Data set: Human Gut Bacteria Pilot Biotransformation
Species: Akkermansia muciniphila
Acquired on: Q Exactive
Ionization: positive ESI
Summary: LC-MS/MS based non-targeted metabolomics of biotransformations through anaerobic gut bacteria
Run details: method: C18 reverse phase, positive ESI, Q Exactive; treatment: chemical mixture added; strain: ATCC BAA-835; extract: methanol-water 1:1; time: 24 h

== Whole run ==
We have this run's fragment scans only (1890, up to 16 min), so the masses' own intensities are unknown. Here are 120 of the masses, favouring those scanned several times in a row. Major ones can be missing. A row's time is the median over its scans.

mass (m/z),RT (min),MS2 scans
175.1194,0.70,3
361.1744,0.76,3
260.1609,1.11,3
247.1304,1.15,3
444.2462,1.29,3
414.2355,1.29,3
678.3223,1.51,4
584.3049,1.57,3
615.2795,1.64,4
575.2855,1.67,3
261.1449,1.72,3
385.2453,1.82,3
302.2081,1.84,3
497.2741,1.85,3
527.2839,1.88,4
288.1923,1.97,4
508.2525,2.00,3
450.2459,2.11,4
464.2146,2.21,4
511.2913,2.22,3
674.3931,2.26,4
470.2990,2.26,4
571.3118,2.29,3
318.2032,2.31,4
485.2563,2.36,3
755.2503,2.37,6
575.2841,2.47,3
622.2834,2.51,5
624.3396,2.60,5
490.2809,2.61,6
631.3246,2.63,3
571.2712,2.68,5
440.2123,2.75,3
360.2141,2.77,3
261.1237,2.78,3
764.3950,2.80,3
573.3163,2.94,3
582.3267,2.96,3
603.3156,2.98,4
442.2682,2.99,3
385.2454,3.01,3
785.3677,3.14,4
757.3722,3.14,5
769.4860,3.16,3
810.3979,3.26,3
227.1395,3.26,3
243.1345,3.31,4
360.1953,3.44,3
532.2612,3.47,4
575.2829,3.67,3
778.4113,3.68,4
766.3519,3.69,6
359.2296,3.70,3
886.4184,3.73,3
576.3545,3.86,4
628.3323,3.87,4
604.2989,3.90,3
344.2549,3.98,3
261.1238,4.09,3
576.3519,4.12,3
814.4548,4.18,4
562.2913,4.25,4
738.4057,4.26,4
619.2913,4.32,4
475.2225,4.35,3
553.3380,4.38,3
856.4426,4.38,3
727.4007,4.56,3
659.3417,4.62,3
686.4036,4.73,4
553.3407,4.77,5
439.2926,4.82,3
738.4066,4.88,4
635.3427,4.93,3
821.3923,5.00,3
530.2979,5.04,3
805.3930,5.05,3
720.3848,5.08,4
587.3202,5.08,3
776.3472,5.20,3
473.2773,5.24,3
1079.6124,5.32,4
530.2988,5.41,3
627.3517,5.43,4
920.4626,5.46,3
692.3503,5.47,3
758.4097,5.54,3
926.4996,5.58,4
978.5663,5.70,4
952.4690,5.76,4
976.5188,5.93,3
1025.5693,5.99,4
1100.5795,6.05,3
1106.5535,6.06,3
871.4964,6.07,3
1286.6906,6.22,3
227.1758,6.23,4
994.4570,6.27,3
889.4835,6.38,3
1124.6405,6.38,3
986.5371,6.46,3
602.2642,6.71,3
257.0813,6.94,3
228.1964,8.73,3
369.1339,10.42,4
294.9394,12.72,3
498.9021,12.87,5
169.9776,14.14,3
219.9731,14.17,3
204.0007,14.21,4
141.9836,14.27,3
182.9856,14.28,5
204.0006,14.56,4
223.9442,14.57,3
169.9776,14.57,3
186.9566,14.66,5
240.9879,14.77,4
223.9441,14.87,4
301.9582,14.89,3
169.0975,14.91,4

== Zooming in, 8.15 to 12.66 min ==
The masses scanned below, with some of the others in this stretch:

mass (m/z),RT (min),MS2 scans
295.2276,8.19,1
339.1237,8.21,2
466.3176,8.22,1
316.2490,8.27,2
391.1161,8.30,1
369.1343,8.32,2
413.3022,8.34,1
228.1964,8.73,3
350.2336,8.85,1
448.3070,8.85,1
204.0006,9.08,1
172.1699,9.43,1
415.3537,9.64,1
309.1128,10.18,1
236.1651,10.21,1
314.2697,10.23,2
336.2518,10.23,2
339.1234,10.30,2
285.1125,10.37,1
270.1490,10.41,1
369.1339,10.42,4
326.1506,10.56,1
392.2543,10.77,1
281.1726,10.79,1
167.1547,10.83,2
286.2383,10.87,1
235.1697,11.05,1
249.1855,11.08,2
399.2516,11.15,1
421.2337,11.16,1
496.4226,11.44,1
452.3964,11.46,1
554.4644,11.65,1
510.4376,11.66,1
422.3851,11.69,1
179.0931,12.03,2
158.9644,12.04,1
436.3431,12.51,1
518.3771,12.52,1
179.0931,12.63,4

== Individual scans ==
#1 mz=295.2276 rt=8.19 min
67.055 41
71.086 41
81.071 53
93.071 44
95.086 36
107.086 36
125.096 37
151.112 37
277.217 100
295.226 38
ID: Tentatively the lipid FA 18:3;O (C18H30O3, [M+H]+).
Assigned peaks: 295.226 C18H31O3+ (precursor); 277.217 C18H29O2+ loss of H2O; 151.112 C10H15O+; 125.096 C8H13O+; 107.086 C8H11+; 95.086 C7H11+; 93.071 C7H9+; 81.071 C6H9+; 71.086 C5H11+; 67.055 C5H7+

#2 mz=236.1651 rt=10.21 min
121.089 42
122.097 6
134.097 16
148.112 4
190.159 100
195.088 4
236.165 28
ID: Ion C14H22NO2+, likely [M+H]+ of C14H21NO2; structure open. Class: Carboxylic acids and derivatives.
Structure candidates for C14H21NO2 [M+H]+, most likely first: 2-(2,6-dimethylanilino)-4-methylpentanoic acid, Cc1cccc(C)c1NC(CC(C)C)C(=O)O 11%; 2-(3,5-dimethylanilino)-4-methylpentanoic acid, Cc1cc(C)cc(NC(CC(C)C)C(=O)O)c1 6%; other 83%
Assigned peaks: 236.165 C14H22NO2+ (precursor); 190.159 C13H20N+ loss of CH2O2; 134.097 C9H12N+; 122.097 C8H12N+; 121.089 C8H11N+•

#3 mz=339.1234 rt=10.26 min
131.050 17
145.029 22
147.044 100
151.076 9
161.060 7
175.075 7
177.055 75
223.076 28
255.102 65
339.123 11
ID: C20H18O5, seen as [M+H]+. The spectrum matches Demethoxycurcumin, COc1cc(C=CC(=O)CC(=O)C=Cc2ccc(O)cc2)ccc1O (MSI level 2). Class: Phenylpropanoids and polyketides / Diarylheptanoids.
Assigned peaks: 339.123 C20H19O5+ (precursor); 255.102 C16H15O3+ loss of C4H4O2; 223.076 C15H11O2+; 177.055 C10H9O3+ feruloyl acylium; 175.075 C11H11O2+; 161.060 C10H9O2+ (*CC(=O)C=Cc1ccc(O)cc1); 151.076 C9H11O2+; 147.044 C9H7O2+ coumaroyl acylium; 145.029 C9H5O2+; 131.050 C9H7O+

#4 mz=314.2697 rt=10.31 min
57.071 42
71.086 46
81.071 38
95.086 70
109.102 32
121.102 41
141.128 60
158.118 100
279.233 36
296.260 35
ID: Composition C18H36NO3+; not identified further.
Assigned peaks: 296.260 C18H34NO2+ loss of H2O; 279.233 C18H31O2+ loss of H2O + NH3; 158.118 C8H16NO2+; 141.128 C9H17O+; 121.102 C9H13+; 109.102 C8H13+; 95.086 C7H11+; 81.071 C6H9+; 71.086 C5H11+; 57.071 C4H9+

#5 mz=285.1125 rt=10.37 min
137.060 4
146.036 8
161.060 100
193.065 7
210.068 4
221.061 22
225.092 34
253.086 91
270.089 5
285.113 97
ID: Composition C17H17O4+; not identified further.
Assigned peaks: 285.113 C17H17O4+ (precursor); 253.086 C16H13O3+ loss of CH4O; 225.092 C15H13O2+ loss of C2H4O2; 221.061 C15H9O2+; 193.065 C14H9O+ loss of C3H8O3; 161.060 C10H9O2+; 137.060 C8H9O2+

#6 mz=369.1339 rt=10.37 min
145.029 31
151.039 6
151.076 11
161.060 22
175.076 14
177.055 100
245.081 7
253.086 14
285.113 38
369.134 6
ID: C21H20O6, seen as [M+H]+. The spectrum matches curcumin, COc1cc(C=CC(=O)CC(=O)C=Cc2ccc(O)c(OC)c2)ccc1O (MSI level 2). The isomer COc1ccc(C=CC(=O)CC(=O)C=Cc2cccc(O)c2OC)cc1O fits about as well. Belongs to Phenylpropanoids and polyketides > Diarylheptanoids.
Assigned peaks: 369.134 C21H21O6+ (precursor); 285.113 C17H17O4+ loss of C4H4O2; 253.086 C16H13O3+; 245.081 C14H13O4+; 177.055 C10H9O3+; 175.076 C11H11O2+; 161.060 C10H9O2+; 151.076 C9H11O2+; 151.039 C8H7O3+; 145.029 C9H5O2+

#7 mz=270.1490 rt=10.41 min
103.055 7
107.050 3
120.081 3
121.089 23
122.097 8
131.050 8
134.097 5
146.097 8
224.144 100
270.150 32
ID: Ion C17H20NO2+, likely [M+H]+ of C17H19NO2; structure open. Class: Carboxylic acids and derivatives.
Structure candidates for C17H19NO2 [M+H]+, most likely first: Cc1cc(C)cc(NC(Cc2ccccc2)C(=O)O)c1 (in silico) 12%; 2-(3,4-dimethylanilino)-3-phenylpropanoic acid, Cc1ccc(NC(Cc2ccccc2)C(=O)O)cc1C 3%; 2-(2,6-dimethylanilino)-3-phenylpropanoic acid, Cc1cccc(C)c1NC(Cc1ccccc1)C(=O)O 3%; other 82%
Assigned peaks: 270.150 C17H20NO2+ (precursor); 224.144 C16H18N+ loss of CH2O2; 146.097 C10H12N+; 134.097 C9H12N+; 131.050 C9H7O+; 122.097 C8H12N+; 121.089 C8H11N+•; 103.055 C8H7+

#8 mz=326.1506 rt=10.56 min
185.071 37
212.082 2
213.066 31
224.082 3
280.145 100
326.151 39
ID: Ion C18H20N3O3+, likely [M+H]+ of C18H19N3O3; structure open.
Structure candidates for C18H19N3O3 [M+H]+, most likely first: CCC(C)C(NC(=O)c1cc2c(cn1)[nH]c1ccccc12)C(=O)O 5%; CC(C)CC(NC(=O)c1nccc2c1[nH]c1ccccc12)C(=O)O (in silico) 4%; CC(C)CC(NC(=O)c1cc2c(cn1)[nH]c1ccccc12)C(=O)O 3%; other 88%
Assigned peaks: 326.151 C18H20N3O3+ (precursor); 280.145 C17H18N3O+ loss of CH2O2; 213.066 C12H9N2O2+; 185.071 C11H9N2O+

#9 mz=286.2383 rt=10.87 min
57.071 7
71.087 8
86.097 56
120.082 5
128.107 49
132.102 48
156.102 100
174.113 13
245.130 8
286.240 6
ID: Ion C16H32NO3+, likely [M+H]+ of C16H31NO3; structure open. Class: Carboxylic acids and derivatives.
Structure candidates for C16H31NO3 [M+H]+, most likely first: Leu-C10:0, CCCCCCCCCC(=O)NC(CC(C)C)C(=O)O 41%; other 59%
Assigned peaks: 286.240 C16H32NO3+ (precursor); 174.113 C8H16NO3+; 156.102 C8H14NO2+; 132.102 C6H14NO2+; 128.107 C7H14NO+; 120.082 C8H10N+; 86.097 C5H12N+; 71.087 C5H11+; 57.071 C4H9+

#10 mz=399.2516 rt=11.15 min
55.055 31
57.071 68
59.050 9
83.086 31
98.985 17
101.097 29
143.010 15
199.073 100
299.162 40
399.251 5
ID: Tri(butoxyethyl)phosphate, CCCCOCCOP(=O)(OCCOCCCC)OCCOCCCC; C18H39O7P, [M+H]+. No standard was run. Class: Organic phosphoric acids and derivatives.
Structure candidates for C18H39O7P [M+H]+, most likely first: Tri(butoxyethyl)phosphate, CCCCOCCOP(=O)(OCCOCCCC)OCCOCCCC 97%; other 3%
Assigned peaks: 399.251 C18H40O7P+ (precursor); 299.162 C12H28O6P+ (*OP(=O)(OCCOCCCC)OCCOCCCC); 199.073 C6H16O5P+; 143.010 C2H8O5P+; 101.097 C6H13O+ (*CCOCCCC); 98.985 H4O4P+; 83.086 C6H11+; 59.050 C3H7O+; 57.071 C4H9+ (*CCCC); 55.055 C4H7+

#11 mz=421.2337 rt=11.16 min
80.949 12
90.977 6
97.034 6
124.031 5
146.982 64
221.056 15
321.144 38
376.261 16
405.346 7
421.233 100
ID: Comes out with scan 10, and together they fit one molecule, C18H39O7P, as [M+H]+ there and [M+Na]+ here. So this ion is probably C18H39NaO7P+.
Structure candidates for C18H39O7P [M+Na]+, most likely first: Tri(butoxyethyl)phosphate, CCCCOCCOP(=O)(OCCOCCCC)OCCOCCCC 16%; other 84%
Assigned peaks: 421.233 C18H39NaO7P+ (precursor); 321.144 C12H27NaO6P+; 221.056 C6H15NaO5P+; 146.982 C2H5NaO4P+

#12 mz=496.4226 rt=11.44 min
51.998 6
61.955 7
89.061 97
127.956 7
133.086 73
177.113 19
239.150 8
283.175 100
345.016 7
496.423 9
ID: Ion C26H58NO7+, likely [M+NH4]+ of C26H54O7; structure open. Class: Organooxygen compounds.
Assigned peaks: 496.423 C26H58NO7+ (precursor); 283.175 C12H27O7+; 239.150 C10H23O6+

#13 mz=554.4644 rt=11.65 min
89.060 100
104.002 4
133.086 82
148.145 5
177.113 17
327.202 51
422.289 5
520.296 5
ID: Ion C29H64NO8+, likely [M+NH4]+ of C29H60O8; structure open.
Structure candidates for C29H60O8 [M+NH4]+, most likely first: CCCCCCCCCCCCCCCOCCOCCOCCOCCOCCOCCOCCO 24%; CCCCCCCCCCCCCC(C)OCCOCCOCCOCCOCCOCCOCCO (in silico) 6%; other 70%
Assigned peaks: 327.202 C14H31O8+

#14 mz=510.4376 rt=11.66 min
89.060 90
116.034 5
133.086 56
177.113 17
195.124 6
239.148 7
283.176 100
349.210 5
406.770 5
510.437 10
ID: Ion C27H60NO7+, likely [M+NH4]+ of C27H56O7; structure open.
Structure candidates for C27H56O7 [M+NH4]+, most likely first: CCCCCCCCCCCCCCCOCCOCCOCCOCCOCCOCCO 36%; CCCCCCCCCCCCCC(C)OCCOCCOCCOCCOCCOCCO (in silico) 7%; other 57%
Assigned peaks: 510.437 C27H60NO7+ (precursor); 283.176 C12H27O7+; 195.124 C8H19O5+

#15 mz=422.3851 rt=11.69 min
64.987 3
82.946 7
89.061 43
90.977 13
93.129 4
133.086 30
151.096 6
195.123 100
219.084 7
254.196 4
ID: Ion C23H52NO5+, likely [M+NH4]+ of C23H48O5; structure open.
Structure candidates for C23H48O5 [M+NH4]+, most likely first: 2-[2-[2-(2-pentadecoxyethoxy)ethoxy]ethoxy]ethanol, CCCCCCCCCCCCCCCOCCOCCOCCOCCO 48%; other 52%
Assigned peaks: 195.123 C8H19O5+; 151.096 C6H15O4+

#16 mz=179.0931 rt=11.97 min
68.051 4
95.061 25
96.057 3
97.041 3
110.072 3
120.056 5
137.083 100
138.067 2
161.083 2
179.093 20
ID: Composition C8H11N4O+; not identified further.
Assigned peaks: 179.093 C8H11N4O+ (precursor); 137.083 C6H9N4+ loss of C2H2O; 120.056 C6H6N3+ loss of C2H5NO; 95.061 C5H7N2+ loss of C3H4N2O

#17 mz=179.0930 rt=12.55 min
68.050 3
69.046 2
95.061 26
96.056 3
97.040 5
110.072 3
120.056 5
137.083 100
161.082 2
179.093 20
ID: Composition C8H11N4O+; not identified further.
Assigned peaks: 179.093 C8H11N4O+ (precursor); 137.083 C6H9N4+ loss of C2H2O; 120.056 C6H6N3+ loss of C2H5NO; 97.040 C4H5N2O+ loss of C4H6N2; 95.061 C5H7N2+ loss of C3H4N2O

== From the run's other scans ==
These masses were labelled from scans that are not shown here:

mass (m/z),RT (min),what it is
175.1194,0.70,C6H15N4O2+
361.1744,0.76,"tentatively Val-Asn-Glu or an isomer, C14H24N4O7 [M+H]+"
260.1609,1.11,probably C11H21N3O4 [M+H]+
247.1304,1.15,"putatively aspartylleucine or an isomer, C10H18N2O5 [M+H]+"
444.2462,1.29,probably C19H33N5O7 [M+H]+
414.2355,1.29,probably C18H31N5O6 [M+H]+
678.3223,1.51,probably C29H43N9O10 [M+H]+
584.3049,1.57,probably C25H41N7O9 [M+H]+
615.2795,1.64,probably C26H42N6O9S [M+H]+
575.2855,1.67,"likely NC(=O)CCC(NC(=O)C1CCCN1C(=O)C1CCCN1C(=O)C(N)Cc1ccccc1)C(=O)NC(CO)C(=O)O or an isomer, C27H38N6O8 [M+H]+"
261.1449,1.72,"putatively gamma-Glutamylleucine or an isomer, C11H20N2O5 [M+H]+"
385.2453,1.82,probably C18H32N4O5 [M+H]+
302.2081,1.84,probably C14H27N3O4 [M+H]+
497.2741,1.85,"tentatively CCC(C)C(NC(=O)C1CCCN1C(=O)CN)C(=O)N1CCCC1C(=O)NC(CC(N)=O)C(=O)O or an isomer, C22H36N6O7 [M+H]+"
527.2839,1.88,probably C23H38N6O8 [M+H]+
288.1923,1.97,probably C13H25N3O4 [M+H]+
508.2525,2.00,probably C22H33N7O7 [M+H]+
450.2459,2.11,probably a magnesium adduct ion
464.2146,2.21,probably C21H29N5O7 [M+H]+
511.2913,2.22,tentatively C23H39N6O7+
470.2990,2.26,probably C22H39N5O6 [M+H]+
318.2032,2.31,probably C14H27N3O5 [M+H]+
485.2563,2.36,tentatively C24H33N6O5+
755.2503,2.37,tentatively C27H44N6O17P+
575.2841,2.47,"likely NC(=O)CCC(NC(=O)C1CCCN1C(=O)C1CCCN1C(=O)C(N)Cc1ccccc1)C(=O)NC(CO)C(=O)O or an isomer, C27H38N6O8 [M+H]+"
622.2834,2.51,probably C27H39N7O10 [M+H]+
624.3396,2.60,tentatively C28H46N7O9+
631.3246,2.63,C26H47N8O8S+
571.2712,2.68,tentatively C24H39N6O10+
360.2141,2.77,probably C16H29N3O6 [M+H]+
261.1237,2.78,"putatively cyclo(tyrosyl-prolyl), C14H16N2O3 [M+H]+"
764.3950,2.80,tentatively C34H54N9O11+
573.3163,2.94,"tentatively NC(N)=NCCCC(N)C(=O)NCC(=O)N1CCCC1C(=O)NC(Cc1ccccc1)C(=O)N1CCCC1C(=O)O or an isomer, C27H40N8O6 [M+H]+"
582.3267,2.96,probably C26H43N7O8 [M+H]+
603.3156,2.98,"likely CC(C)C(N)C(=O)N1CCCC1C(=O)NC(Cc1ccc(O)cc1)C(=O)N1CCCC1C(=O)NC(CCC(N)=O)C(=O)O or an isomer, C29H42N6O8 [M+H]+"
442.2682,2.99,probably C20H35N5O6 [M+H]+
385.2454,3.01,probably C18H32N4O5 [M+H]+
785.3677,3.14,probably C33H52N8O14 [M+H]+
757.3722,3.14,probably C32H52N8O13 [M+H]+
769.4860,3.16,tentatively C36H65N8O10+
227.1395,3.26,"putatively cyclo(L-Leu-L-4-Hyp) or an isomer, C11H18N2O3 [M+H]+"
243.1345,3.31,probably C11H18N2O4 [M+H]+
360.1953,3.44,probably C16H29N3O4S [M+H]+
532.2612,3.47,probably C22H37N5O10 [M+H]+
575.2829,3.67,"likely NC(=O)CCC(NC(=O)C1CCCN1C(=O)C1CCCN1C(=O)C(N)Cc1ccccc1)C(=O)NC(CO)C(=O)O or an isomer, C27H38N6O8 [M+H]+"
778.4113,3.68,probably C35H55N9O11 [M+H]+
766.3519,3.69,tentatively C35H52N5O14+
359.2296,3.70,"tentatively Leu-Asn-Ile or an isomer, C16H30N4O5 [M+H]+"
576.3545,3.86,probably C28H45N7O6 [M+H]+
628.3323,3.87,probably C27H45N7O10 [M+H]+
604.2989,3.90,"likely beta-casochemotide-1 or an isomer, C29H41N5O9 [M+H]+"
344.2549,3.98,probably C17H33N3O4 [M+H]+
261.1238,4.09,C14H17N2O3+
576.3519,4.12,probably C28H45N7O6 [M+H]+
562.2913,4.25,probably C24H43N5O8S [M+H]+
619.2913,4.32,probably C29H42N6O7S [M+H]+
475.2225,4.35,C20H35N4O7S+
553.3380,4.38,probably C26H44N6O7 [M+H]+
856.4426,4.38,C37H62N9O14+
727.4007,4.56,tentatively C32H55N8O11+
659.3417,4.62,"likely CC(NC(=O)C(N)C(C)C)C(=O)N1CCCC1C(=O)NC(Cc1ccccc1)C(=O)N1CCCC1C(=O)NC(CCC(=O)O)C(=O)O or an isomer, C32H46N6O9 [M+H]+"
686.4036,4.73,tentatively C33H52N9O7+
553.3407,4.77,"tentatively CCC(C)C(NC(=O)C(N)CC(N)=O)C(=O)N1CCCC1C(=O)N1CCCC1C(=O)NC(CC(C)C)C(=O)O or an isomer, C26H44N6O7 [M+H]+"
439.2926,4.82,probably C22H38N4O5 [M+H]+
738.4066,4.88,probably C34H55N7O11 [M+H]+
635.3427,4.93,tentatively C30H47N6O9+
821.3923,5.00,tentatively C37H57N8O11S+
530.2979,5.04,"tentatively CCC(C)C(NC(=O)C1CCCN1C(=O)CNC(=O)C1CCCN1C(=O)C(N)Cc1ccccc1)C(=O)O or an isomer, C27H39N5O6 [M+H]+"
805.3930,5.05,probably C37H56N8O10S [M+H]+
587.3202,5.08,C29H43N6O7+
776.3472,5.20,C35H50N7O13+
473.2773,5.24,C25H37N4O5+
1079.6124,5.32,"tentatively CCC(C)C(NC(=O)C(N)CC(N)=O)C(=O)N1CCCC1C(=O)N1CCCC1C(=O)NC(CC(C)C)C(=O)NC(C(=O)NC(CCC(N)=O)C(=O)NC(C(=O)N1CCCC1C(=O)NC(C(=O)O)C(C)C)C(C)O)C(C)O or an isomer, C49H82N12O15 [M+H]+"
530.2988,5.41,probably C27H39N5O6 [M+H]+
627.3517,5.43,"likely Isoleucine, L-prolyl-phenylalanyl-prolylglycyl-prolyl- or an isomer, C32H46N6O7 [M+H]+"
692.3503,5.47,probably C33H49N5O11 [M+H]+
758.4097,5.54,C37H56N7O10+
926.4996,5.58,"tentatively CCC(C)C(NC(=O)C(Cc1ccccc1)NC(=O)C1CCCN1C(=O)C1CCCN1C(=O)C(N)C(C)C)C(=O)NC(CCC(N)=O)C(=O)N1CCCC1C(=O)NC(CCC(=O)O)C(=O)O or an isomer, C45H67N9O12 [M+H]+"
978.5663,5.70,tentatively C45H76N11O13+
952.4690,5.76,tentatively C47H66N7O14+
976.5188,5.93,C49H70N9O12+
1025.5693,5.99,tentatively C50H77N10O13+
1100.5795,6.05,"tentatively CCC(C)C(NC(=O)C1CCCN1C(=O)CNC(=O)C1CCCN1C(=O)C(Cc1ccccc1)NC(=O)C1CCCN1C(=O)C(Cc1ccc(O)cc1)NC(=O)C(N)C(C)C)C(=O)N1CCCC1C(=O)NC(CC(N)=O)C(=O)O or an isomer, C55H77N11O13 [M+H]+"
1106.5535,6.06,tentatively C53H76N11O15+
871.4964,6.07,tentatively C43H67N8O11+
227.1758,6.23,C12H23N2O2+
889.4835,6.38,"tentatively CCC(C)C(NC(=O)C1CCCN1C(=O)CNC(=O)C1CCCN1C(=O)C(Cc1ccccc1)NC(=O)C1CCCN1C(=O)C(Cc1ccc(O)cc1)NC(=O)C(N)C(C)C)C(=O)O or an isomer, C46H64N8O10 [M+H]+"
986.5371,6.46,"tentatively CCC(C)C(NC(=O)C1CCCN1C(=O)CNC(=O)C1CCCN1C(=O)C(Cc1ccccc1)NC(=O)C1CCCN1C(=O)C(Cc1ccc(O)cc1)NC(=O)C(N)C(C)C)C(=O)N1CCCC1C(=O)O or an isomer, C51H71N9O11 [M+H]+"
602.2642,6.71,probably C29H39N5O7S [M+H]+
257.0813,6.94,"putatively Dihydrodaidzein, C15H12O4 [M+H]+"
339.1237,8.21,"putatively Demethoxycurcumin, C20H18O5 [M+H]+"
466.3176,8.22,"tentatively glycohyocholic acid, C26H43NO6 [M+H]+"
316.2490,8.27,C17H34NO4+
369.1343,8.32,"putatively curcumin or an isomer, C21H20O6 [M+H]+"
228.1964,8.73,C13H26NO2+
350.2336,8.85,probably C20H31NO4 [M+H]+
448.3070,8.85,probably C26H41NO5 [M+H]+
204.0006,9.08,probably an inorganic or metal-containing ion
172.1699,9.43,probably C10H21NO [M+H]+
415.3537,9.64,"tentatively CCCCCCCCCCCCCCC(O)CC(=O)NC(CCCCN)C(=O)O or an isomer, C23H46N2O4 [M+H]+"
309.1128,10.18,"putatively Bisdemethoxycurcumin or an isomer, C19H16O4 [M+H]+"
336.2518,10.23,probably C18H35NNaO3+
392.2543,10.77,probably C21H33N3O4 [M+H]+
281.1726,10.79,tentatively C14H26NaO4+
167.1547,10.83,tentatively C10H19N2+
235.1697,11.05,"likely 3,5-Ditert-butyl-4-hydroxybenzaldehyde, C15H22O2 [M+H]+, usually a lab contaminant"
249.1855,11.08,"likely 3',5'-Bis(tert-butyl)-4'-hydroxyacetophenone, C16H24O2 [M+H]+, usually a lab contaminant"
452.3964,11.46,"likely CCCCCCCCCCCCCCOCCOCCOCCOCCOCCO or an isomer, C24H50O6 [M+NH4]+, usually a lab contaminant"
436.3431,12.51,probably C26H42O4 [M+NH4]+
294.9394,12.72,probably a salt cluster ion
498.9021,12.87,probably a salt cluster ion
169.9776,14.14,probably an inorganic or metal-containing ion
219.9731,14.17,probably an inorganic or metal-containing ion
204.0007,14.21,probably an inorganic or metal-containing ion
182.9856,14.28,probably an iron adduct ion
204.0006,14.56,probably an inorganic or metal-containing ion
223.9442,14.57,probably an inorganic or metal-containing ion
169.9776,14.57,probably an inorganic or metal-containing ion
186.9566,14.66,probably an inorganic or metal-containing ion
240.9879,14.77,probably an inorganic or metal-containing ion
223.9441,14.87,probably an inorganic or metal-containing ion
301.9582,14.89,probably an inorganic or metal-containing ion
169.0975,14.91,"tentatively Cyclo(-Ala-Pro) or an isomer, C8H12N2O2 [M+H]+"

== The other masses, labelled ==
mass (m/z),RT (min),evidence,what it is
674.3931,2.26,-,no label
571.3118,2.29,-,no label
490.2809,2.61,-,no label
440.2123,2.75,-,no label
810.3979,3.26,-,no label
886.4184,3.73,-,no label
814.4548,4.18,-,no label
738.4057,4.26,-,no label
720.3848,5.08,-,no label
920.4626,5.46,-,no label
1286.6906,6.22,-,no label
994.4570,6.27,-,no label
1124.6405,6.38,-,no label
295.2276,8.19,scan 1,"tentatively FA 18:3;O, C18H30O3 [M+H]+"
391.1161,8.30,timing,probably [M+Na]+ of the molecule that gives 369.1343 (putatively curcumin or an isomer)
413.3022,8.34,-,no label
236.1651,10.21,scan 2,probably C14H21NO2 [M+H]+
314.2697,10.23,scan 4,C18H36NO3+
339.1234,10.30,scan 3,"putatively Demethoxycurcumin, C20H18O5 [M+H]+"
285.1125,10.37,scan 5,C17H17O4+
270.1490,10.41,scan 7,probably C17H19NO2 [M+H]+
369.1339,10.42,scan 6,"putatively curcumin or an isomer, C21H20O6 [M+H]+"
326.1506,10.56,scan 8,probably C18H19N3O3 [M+H]+
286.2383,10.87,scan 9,probably C16H31NO3 [M+H]+
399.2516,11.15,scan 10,"Tri(butoxyethyl)phosphate, C18H39O7P [M+H]+, usually a lab contaminant"
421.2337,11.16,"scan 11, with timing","probably [M+Na]+ of the molecule that gives 399.2516 (Tri(butoxyethyl)phosphate), usually a lab contaminant"
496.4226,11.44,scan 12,probably C26H54O7 [M+NH4]+
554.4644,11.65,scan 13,probably C29H60O8 [M+NH4]+
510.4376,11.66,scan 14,probably C27H56O7 [M+NH4]+
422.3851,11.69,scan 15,probably C23H48O5 [M+NH4]+
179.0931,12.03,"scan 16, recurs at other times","C8H11N4O+ (perhaps background, or a peak's tail)"
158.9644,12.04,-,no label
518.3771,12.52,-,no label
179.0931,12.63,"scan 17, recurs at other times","C8H11N4O+ (perhaps background, or a peak's tail)"
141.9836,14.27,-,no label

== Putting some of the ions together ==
- At 8.32 min, 2 masses probably come from one molecule, putatively curcumin or an isomer (C21H20O6): 369.1343 [M+H]+ and 391.1161 [M+Na]+.
- At 11.15 min, 2 masses probably come from one molecule, Tri(butoxyethyl)phosphate (C18H39O7P), usually a lab contaminant: 399.2516 [M+H]+ and 421.2337 [M+Na]+.